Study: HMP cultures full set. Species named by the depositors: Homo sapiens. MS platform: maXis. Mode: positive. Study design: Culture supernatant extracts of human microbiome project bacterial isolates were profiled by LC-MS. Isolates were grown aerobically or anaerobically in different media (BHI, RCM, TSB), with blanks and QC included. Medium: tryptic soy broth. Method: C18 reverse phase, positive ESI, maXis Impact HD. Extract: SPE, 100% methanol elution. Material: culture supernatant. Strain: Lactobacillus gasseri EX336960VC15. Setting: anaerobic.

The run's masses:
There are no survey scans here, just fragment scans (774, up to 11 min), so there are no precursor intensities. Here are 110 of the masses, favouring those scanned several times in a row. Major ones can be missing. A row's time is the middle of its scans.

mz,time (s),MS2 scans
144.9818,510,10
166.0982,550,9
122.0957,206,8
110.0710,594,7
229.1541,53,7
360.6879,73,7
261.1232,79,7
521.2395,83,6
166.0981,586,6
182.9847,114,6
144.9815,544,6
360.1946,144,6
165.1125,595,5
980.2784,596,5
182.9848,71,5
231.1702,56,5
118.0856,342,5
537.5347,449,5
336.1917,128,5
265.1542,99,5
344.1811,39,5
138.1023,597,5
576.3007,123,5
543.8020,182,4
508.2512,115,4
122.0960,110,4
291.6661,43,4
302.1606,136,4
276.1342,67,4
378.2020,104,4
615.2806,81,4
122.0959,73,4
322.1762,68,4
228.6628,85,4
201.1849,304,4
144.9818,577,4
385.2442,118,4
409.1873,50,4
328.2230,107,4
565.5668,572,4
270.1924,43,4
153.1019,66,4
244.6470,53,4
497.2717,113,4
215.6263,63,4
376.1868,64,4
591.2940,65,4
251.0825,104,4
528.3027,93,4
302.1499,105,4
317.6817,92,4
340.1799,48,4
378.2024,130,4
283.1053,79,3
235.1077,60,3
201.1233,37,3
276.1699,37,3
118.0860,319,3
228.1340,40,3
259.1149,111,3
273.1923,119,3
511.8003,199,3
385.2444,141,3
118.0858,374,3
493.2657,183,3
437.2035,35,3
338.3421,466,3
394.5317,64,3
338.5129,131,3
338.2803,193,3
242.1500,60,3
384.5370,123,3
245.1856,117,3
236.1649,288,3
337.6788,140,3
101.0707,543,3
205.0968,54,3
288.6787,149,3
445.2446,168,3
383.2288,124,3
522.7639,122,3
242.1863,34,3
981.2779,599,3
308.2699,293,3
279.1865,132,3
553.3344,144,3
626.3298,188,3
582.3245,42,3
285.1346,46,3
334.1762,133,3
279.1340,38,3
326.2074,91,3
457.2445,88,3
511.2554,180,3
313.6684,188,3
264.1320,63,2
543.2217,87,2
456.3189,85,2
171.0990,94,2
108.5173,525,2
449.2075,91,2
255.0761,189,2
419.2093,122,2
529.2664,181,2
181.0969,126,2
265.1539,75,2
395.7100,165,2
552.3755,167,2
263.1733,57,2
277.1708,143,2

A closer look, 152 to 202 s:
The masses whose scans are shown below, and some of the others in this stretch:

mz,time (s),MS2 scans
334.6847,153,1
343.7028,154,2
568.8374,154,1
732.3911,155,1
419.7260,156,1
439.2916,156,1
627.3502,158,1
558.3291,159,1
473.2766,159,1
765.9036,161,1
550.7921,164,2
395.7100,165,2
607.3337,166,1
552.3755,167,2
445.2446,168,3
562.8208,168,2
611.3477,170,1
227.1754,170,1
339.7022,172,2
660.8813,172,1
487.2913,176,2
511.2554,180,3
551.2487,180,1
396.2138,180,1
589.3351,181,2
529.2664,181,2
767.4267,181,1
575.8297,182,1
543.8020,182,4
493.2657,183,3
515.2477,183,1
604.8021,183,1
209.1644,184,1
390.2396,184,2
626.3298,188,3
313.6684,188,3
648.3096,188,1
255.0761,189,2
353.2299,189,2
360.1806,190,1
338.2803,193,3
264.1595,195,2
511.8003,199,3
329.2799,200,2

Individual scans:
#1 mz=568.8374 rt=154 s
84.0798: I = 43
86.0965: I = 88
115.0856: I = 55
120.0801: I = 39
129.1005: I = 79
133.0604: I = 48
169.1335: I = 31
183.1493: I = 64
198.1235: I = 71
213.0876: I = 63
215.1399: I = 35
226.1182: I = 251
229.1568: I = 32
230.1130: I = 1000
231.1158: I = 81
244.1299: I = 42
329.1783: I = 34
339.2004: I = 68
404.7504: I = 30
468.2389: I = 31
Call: Fragments with one fitting formula: 115.0856 C5H11N2O+, 86.0965 C5H12N+.

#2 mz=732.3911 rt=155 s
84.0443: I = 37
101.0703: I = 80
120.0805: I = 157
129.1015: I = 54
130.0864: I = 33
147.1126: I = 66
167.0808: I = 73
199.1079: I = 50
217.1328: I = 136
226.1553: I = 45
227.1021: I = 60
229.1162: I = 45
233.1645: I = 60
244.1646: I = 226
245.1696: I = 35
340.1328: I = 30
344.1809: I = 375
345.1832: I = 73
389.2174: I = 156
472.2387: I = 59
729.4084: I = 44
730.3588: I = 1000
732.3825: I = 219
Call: Likely formula C33H55N7O10 ([M+Na]+, ion C33H55N7NaO10+). This ion alone may not settle the call. Estimated probability 0.80.
Peak assignments:
  732.3825 C33H55N7NaO10+ precursor
  233.1645 C14H21N2O+
  217.1328 C13H17N2O+
  167.0808 C8H11N2O2+
  147.1126 C6H15N2O2+
  129.1015 C6H13N2O+
  120.0805 C8H10N+
  101.0703 C4H9N2O+

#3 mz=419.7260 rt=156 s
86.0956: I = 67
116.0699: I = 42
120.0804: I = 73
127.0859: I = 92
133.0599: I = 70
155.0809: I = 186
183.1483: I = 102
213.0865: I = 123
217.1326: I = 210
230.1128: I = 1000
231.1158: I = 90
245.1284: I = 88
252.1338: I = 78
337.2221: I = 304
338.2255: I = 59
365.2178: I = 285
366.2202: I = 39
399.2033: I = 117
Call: Fragments with one fitting formula: 120.0804 C8H10N+, 86.0956 C5H12N+.

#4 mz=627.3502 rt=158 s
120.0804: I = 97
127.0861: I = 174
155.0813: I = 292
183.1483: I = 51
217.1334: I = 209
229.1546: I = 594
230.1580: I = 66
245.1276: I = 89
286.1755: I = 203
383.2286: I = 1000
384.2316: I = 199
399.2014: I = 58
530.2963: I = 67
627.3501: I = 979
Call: [M+H]+ of C32H46N6O7; probably Isoleucine, L-prolyl-phenylalanyl-prolylglycyl-prolyl-, CCC(C)C(NC(=O)C1CCCN1C(=O)CNC(=O)C1CCCN1C(=O)C(Cc1ccccc1)NC(=O)C1CCCN1)C(=O)O or a near isomer. Estimated probability 0.71. Likely class: Polypeptides.
Peak assignments:
  627.3501 C32H47N6O7+ precursor
  530.2963 C27H40N5O6+ (loss of C5H7NO)
  399.2014 C21H27N4O4+
  383.2286 C18H31N4O5+
  286.1755 C13H24N3O4+
  245.1276 C14H17N2O2+
  229.1546 C11H21N2O3+
  217.1334 C13H17N2O+
  183.1483 C10H19N2O+
  155.0813 C7H11N2O2+
  127.0861 C6H11N2O+
  120.0804 C8H10N+

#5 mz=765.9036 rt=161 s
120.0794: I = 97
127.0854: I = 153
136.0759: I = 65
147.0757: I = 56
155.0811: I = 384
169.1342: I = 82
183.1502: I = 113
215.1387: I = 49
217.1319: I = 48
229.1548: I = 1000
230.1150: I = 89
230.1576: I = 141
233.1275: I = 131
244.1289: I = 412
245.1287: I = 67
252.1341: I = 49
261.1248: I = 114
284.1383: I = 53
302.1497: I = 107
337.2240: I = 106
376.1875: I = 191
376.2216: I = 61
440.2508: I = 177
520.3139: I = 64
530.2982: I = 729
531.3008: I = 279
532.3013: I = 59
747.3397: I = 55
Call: Fragments with one fitting formula: 169.1342 C9H17N2O+, 147.0757 C5H11N2O3+, 136.0759 C8H10NO+.

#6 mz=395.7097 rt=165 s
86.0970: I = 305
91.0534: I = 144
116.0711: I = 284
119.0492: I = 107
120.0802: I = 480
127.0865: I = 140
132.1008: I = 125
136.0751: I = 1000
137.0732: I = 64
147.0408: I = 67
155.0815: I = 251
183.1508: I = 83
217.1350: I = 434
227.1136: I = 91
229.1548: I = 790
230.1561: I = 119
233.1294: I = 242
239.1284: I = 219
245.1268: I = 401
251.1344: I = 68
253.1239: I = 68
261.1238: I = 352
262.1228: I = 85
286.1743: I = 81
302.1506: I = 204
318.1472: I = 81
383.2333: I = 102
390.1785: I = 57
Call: Fragments with one fitting formula: 120.0802 C8H10N+, 116.0711 C5H10NO2+, 86.0970 C5H12N+.

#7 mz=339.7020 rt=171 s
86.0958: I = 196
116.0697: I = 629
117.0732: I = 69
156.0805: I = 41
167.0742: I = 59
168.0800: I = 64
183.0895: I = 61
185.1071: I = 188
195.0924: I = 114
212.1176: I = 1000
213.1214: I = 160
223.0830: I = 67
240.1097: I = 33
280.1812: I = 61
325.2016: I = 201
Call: Fragments with one fitting formula: 116.0697 C5H10NO2+, 86.0958 C5H12N+.

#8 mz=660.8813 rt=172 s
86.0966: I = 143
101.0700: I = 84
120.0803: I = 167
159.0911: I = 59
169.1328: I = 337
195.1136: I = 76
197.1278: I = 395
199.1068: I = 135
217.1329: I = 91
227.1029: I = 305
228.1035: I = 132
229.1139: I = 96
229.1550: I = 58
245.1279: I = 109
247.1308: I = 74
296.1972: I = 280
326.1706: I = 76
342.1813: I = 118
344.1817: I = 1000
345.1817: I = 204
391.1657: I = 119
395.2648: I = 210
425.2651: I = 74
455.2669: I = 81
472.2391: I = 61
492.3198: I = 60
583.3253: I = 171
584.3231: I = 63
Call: Fragments with one fitting formula: 159.0911 C10H11N2+, 120.0803 C8H10N+, 101.0700 C4H9N2O+, 86.0966 C5H12N+.

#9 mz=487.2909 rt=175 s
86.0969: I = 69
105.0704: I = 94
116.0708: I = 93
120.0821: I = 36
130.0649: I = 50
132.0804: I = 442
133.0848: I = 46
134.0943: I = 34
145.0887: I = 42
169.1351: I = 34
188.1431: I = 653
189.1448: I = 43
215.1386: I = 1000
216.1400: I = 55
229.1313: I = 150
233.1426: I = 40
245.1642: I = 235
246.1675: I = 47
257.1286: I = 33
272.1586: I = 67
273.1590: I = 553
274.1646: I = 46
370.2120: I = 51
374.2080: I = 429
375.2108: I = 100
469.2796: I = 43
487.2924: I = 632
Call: Likely formula C26H38N4O5 ([M+H]+, ion C26H39N4O5+). Estimated probability 0.77.
Peak assignments:
  487.2924 C26H39N4O5+ precursor
  469.2796 C26H37N4O4+ (loss of H2O)
  370.2120 C21H28N3O3+
  273.1590 C16H21N2O2+
  272.1586 C12H22N3O4+
  245.1642 C15H21N2O+
  229.1313 C14H17N2O+
  215.1386 C10H19N2O3+
  188.1431 C13H18N+
  132.0804 C9H10N+
  130.0649 C9H8N+
  116.0708 C5H10NO2+
  105.0704 C8H9+
  86.0969 C5H12N+

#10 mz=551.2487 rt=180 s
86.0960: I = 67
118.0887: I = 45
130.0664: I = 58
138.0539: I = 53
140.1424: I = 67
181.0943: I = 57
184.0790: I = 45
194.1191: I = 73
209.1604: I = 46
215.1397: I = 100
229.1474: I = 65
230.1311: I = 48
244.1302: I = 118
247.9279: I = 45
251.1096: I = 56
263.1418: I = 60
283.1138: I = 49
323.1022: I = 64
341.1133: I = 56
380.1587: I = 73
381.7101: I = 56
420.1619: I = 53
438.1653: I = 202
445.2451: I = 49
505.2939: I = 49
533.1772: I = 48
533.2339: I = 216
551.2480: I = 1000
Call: Precursor loses H2O to 533.2339. Fragments with one fitting formula: 140.1424 C9H18N+, 86.0960 C5H12N+.

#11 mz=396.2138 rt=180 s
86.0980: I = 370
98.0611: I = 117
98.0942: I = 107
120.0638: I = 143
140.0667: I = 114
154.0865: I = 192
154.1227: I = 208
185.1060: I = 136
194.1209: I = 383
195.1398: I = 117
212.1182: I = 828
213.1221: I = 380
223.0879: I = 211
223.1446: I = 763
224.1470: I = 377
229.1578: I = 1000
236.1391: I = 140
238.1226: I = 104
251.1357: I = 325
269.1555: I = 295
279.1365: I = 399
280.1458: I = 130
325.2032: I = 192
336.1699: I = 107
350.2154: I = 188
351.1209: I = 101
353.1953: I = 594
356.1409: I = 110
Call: The ion is C19H30N3O6+. A better scan would help confirm this. Estimated probability 0.94.
Peak assignments:
  280.1458 C17H18N3O+
  279.1365 C17H17N3O+•
  238.1226 C16H16NO+
  236.1391 C12H18N3O2+
  229.1578 C16H21O+
  223.1446 C12H19N2O2+
  212.1182 C13H14N3+
  185.1060 C12H13N2+
  154.1227 C9H16NO+
  154.0865 C8H12NO2+

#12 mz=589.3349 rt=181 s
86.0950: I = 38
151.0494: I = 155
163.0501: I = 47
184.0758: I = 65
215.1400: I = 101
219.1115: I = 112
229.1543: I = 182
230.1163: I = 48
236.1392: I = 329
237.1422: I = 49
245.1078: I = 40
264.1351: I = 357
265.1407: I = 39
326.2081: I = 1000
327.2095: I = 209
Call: Likely formula C29H44N6O7 ([M+H]+, ion C29H45N6O7+). Estimated probability 0.83.
Peak assignments:
  236.1392 C12H18N3O2+
  230.1163 C14H16NO2+
  229.1543 C11H21N2O3+
  219.1115 C12H15N2O2+
  215.1400 C10H19N2O3+
  184.0758 C12H10NO+
  163.0501 C8H7N2O2+
  151.0494 C7H7N2O2+

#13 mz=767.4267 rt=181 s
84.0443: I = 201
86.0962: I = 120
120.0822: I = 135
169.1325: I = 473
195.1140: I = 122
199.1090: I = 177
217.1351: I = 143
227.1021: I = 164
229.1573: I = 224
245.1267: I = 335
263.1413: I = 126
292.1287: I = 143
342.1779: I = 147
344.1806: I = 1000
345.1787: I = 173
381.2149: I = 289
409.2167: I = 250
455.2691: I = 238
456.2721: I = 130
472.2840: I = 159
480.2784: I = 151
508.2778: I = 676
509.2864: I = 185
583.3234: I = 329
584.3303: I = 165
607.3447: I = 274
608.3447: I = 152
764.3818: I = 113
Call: Fragments with one fitting formula: 86.0962 C5H12N+, 84.0443 C4H6NO+.

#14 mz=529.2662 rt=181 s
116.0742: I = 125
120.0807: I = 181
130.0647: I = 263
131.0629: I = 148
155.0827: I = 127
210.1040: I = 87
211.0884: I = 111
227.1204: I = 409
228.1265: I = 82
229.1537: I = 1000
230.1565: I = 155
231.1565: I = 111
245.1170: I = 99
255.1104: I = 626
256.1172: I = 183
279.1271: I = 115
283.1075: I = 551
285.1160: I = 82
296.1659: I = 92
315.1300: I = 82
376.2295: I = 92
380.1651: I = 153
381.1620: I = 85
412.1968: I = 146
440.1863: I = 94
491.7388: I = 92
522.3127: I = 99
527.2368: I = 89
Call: Best ion formula, uncertain: C27H37N4O7+. This ion alone may not settle the call. Estimated probability 0.87.
Peak assignments:
  381.1620 C18H25N2O7+
  380.1651 C26H22NO2+
  315.1300 C12H19N4O6+
  296.1659 C19H22NO2+
  283.1075 C16H15N2O3+
  279.1271 C9H19N4O6+
  256.1172 C12H18NO5+
  255.1104 C15H15N2O2+
  245.1170 C15H17O3+
  229.1537 C11H21N2O3+
  130.0647 C9H8N+
  120.0807 C8H10N+

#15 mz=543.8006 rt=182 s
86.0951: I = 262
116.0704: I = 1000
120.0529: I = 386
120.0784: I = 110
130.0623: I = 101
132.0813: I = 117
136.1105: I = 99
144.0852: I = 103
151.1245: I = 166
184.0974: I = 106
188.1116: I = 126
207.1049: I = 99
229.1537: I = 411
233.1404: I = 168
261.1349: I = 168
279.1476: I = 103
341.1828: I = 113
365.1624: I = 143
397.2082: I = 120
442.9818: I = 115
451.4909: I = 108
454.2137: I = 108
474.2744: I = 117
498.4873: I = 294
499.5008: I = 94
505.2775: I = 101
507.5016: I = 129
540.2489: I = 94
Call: Fragments with one fitting formula: 132.0813 C9H10N+, 116.0704 C5H10NO2+, 86.0951 C5H12N+.

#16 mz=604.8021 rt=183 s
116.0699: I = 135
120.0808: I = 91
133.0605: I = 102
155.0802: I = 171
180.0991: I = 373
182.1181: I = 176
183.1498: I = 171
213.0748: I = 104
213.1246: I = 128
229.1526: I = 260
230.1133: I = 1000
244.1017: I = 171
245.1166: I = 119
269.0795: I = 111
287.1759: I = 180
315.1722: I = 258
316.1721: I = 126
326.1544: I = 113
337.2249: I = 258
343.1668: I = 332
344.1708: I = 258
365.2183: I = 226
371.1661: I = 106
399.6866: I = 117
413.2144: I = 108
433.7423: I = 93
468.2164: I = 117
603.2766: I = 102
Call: Fragments with one fitting formula: 120.0808 C8H10N+, 116.0699 C5H10NO2+.

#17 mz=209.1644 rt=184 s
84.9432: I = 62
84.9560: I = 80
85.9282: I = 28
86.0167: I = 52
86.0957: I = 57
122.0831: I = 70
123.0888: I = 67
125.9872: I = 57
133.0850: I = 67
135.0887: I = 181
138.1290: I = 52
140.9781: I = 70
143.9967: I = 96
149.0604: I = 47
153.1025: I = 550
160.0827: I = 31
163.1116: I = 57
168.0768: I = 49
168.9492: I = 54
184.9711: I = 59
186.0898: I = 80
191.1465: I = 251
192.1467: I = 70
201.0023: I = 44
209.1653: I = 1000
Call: Likely formula C12H20N2O ([M+H]+, ion C12H21N2O+).

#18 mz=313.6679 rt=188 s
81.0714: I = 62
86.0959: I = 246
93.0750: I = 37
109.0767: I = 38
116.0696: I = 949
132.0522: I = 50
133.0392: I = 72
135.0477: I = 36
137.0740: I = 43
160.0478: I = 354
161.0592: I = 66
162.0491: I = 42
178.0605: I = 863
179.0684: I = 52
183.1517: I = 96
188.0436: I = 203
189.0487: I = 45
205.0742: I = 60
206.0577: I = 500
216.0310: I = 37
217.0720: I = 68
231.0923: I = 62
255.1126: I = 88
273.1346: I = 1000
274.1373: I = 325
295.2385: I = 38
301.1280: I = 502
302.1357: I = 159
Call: Fragments with one fitting formula: 86.0959 C5H12N+.

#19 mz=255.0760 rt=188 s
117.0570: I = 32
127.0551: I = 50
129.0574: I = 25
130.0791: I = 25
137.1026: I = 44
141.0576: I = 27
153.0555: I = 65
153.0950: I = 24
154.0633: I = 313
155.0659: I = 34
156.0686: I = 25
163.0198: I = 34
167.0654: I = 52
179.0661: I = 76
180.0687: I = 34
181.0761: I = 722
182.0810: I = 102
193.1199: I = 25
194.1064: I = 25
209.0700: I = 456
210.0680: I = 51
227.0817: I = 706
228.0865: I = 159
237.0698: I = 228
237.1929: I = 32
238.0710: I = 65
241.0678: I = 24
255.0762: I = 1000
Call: Likely formula C14H10N2O3 ([M+H]+, ion C14H11N2O3+). A better scan would help confirm this. Estimated probability 0.80.
Peak assignments:
  255.0762 C14H11N2O3+ precursor
  227.0817 C13H11N2O2+ (loss of CO)
  209.0700 C13H9N2O+ (loss of CH2O2)
  181.0761 C12H9N2+ (loss of C2H2O3)

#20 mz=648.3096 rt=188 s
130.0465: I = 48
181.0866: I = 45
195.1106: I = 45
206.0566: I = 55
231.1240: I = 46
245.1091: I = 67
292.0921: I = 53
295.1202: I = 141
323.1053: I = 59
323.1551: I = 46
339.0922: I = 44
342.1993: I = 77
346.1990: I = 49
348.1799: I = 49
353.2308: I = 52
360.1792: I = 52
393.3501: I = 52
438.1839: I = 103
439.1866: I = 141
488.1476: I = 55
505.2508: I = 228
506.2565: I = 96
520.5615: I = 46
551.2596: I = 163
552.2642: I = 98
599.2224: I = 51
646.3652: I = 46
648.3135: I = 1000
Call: Best ion formula, uncertain: C31H43N7NaO7+. A better scan would help confirm this. Estimated probability 0.77.
Peak assignments:
  648.3135 C31H43N7NaO7+ precursor
  231.1240 C12H15N4O+
  195.1106 C8H16N2NaO2+
  181.0866 C10H13O3+

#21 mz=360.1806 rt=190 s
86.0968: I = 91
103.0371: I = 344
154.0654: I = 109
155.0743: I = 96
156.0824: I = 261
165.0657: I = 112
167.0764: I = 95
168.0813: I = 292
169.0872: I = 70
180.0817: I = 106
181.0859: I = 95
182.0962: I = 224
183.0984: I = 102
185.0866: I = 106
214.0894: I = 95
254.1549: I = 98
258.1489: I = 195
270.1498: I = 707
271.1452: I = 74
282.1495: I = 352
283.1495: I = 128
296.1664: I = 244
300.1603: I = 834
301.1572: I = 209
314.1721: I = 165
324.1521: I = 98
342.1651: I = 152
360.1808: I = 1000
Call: Likely formula C20H25NO5 ([M+H]+, ion C20H26NO5+). Estimated probability 0.87.
Peak assignments:
  360.1808 C20H26NO5+ precursor
  314.1721 C19H24NO3+ (loss of CH2O2)
  300.1603 C18H22NO3+ (loss of C2H4O2)
  282.1495 C18H20NO2+ (loss of C2H6O3)
  270.1498 C17H20NO2+ (loss of C3H6O3)
  258.1489 C16H20NO2+
  254.1549 C17H20NO+
  182.0962 C13H12N+
  181.0859 C10H13O3+
  168.0813 C12H10N+
  154.0654 C11H8N+
  86.0968 C5H12N+

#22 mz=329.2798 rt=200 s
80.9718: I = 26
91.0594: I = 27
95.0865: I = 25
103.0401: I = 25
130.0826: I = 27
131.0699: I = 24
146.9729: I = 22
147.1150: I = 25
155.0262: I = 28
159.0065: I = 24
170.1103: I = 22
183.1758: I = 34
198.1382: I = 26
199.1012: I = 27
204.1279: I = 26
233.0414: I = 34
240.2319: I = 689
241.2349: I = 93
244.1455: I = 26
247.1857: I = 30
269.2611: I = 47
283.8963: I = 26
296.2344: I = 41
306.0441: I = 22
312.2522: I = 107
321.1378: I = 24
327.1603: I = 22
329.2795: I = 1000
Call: Likely formula C18H36N2O3 ([M+H]+, ion C18H37N2O3+). Estimated probability 0.73.
Peak assignments:
  329.2795 C18H37N2O3+ precursor
  312.2522 C18H34NO3+ (loss of NH3)
  240.2319 C15H30NO+ (loss of C3H7NO2)

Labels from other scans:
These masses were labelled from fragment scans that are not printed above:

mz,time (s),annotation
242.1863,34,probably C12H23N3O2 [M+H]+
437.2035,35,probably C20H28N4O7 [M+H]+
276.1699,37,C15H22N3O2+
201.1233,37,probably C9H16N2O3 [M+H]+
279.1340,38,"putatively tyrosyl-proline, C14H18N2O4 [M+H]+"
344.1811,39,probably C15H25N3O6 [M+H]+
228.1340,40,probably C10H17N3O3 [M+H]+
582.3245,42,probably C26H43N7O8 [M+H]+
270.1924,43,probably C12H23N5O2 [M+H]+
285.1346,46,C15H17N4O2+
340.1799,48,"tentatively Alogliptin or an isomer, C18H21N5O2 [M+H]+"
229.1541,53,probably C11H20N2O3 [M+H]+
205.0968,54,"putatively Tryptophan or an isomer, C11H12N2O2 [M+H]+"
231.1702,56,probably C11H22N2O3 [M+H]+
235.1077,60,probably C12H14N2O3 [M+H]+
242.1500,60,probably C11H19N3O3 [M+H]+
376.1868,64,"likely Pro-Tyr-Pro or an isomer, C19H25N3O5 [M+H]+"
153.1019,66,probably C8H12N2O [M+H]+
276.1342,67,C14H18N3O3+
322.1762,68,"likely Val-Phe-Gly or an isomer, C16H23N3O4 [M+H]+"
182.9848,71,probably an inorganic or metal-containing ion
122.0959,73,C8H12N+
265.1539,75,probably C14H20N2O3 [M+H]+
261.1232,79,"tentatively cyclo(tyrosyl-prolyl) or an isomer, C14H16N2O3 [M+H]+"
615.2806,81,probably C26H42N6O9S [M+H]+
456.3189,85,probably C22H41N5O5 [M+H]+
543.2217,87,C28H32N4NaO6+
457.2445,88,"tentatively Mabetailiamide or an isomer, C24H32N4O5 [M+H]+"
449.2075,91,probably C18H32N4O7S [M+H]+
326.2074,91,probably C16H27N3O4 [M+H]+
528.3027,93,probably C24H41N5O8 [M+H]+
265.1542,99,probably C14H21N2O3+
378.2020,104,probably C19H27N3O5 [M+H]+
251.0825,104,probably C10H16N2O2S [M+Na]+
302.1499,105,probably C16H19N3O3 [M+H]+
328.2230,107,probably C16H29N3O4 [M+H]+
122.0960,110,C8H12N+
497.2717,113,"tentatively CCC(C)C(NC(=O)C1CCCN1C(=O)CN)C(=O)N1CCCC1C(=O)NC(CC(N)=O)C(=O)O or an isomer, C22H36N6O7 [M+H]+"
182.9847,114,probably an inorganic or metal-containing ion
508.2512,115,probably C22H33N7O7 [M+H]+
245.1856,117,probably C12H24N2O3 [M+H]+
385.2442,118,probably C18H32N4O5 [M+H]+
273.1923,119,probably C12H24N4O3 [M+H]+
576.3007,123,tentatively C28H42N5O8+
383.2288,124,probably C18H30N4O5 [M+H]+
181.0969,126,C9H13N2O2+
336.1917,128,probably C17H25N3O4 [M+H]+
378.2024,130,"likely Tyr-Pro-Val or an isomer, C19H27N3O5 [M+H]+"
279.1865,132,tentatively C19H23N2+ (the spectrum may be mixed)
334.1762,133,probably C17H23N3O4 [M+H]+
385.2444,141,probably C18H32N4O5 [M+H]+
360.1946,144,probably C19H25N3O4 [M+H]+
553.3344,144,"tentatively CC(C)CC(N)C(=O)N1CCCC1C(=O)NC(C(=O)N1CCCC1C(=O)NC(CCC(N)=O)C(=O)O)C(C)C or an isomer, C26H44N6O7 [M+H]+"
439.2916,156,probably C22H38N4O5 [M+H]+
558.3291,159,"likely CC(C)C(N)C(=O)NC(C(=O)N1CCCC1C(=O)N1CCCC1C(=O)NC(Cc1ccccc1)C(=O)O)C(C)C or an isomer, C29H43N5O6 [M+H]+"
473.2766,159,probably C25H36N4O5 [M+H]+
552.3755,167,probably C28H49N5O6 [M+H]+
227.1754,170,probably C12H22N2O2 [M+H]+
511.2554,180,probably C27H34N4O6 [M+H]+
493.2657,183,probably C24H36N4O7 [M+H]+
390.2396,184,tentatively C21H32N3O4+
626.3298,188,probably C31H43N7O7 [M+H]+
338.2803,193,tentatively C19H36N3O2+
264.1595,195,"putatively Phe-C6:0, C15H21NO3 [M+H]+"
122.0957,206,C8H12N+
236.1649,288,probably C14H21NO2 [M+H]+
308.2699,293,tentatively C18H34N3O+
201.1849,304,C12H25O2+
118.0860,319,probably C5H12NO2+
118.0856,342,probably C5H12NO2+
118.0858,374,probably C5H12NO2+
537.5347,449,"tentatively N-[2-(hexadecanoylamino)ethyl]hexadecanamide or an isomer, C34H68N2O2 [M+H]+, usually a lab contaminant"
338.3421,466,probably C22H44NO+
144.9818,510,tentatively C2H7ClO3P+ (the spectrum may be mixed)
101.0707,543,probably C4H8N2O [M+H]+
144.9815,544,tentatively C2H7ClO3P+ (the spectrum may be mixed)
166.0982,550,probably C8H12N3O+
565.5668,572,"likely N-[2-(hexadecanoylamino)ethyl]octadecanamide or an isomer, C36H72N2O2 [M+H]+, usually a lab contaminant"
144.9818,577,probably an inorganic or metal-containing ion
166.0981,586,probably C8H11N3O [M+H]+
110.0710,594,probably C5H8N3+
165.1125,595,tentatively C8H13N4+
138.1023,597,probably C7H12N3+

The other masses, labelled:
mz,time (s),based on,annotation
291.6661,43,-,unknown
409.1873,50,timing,probably [2M+H]+ of the molecule that gives 205.0968 (putatively Tryptophan or an isomer)
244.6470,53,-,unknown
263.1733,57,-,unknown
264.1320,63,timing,probably [M+Na]+ of the molecule that gives 242.1500 (C11H19N3O3)
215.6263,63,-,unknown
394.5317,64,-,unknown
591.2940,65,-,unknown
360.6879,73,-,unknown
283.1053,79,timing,probably [M+Na]+ of the molecule that gives 261.1232 (tentatively cyclo(tyrosyl-prolyl) or an isomer)
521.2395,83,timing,probably [2M+H]+ of the molecule that gives 261.1232 (tentatively cyclo(tyrosyl-prolyl) or an isomer)
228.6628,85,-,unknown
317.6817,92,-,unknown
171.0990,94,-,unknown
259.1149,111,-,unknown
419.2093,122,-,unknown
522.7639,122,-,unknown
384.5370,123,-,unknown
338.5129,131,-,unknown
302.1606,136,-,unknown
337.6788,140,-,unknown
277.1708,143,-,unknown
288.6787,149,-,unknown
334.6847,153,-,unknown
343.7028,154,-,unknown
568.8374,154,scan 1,unknown
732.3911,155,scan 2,probably C33H55N7O10 [M+Na]+
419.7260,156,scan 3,unknown
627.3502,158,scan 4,"likely Isoleucine, L-prolyl-phenylalanyl-prolylglycyl-prolyl- or an isomer, C32H46N6O7 [M+H]+"
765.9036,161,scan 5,unknown
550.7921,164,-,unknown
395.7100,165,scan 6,unknown
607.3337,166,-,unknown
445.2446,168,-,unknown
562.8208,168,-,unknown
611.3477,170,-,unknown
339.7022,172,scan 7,unknown
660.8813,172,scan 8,unknown
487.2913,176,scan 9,probably C26H38N4O5 [M+H]+
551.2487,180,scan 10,unknown
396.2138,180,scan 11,probably C19H30N3O6+
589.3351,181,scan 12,probably C29H44N6O7 [M+H]+
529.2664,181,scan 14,tentatively C27H37N4O7+
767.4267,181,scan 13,unknown
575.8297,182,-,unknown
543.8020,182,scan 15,unknown
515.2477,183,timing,probably [M+Na]+ of the molecule that gives 493.2657 (C24H36N4O7)
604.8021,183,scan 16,unknown
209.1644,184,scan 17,probably C12H20N2O [M+H]+
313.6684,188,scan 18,unknown
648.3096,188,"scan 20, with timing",probably [M+Na]+ of the molecule that gives 626.3298 (C31H43N7O7)
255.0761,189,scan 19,probably C14H10N2O3 [M+H]+
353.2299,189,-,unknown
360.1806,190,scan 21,probably C20H25NO5 [M+H]+
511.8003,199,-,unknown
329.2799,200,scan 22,probably C18H36N2O3 [M+H]+
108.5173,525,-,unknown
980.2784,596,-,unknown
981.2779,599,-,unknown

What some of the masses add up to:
- At 54 s, 2 masses probably come from one molecule, putatively Tryptophan or an isomer (C11H12N2O2): 205.0968 [M+H]+ and 409.1873 [2M+H]+.
- At 60 s, 2 masses probably come from one molecule, C11H19N3O3: 242.1500 [M+H]+ and 264.1320 [M+Na]+.
- At 79 s, 3 masses probably come from one molecule, tentatively cyclo(tyrosyl-prolyl) or an isomer (C14H16N2O3): 261.1232 [M+H]+, 283.1053 [M+Na]+ and 521.2395 [2M+H]+.
- At 183 s, 2 masses probably come from one molecule, C24H36N4O7: 493.2657 [M+H]+ and 515.2477 [M+Na]+.
- At 188 s, 2 masses probably come from one molecule, C31H43N7O7: 626.3298 [M+H]+ and 648.3096 [M+Na]+.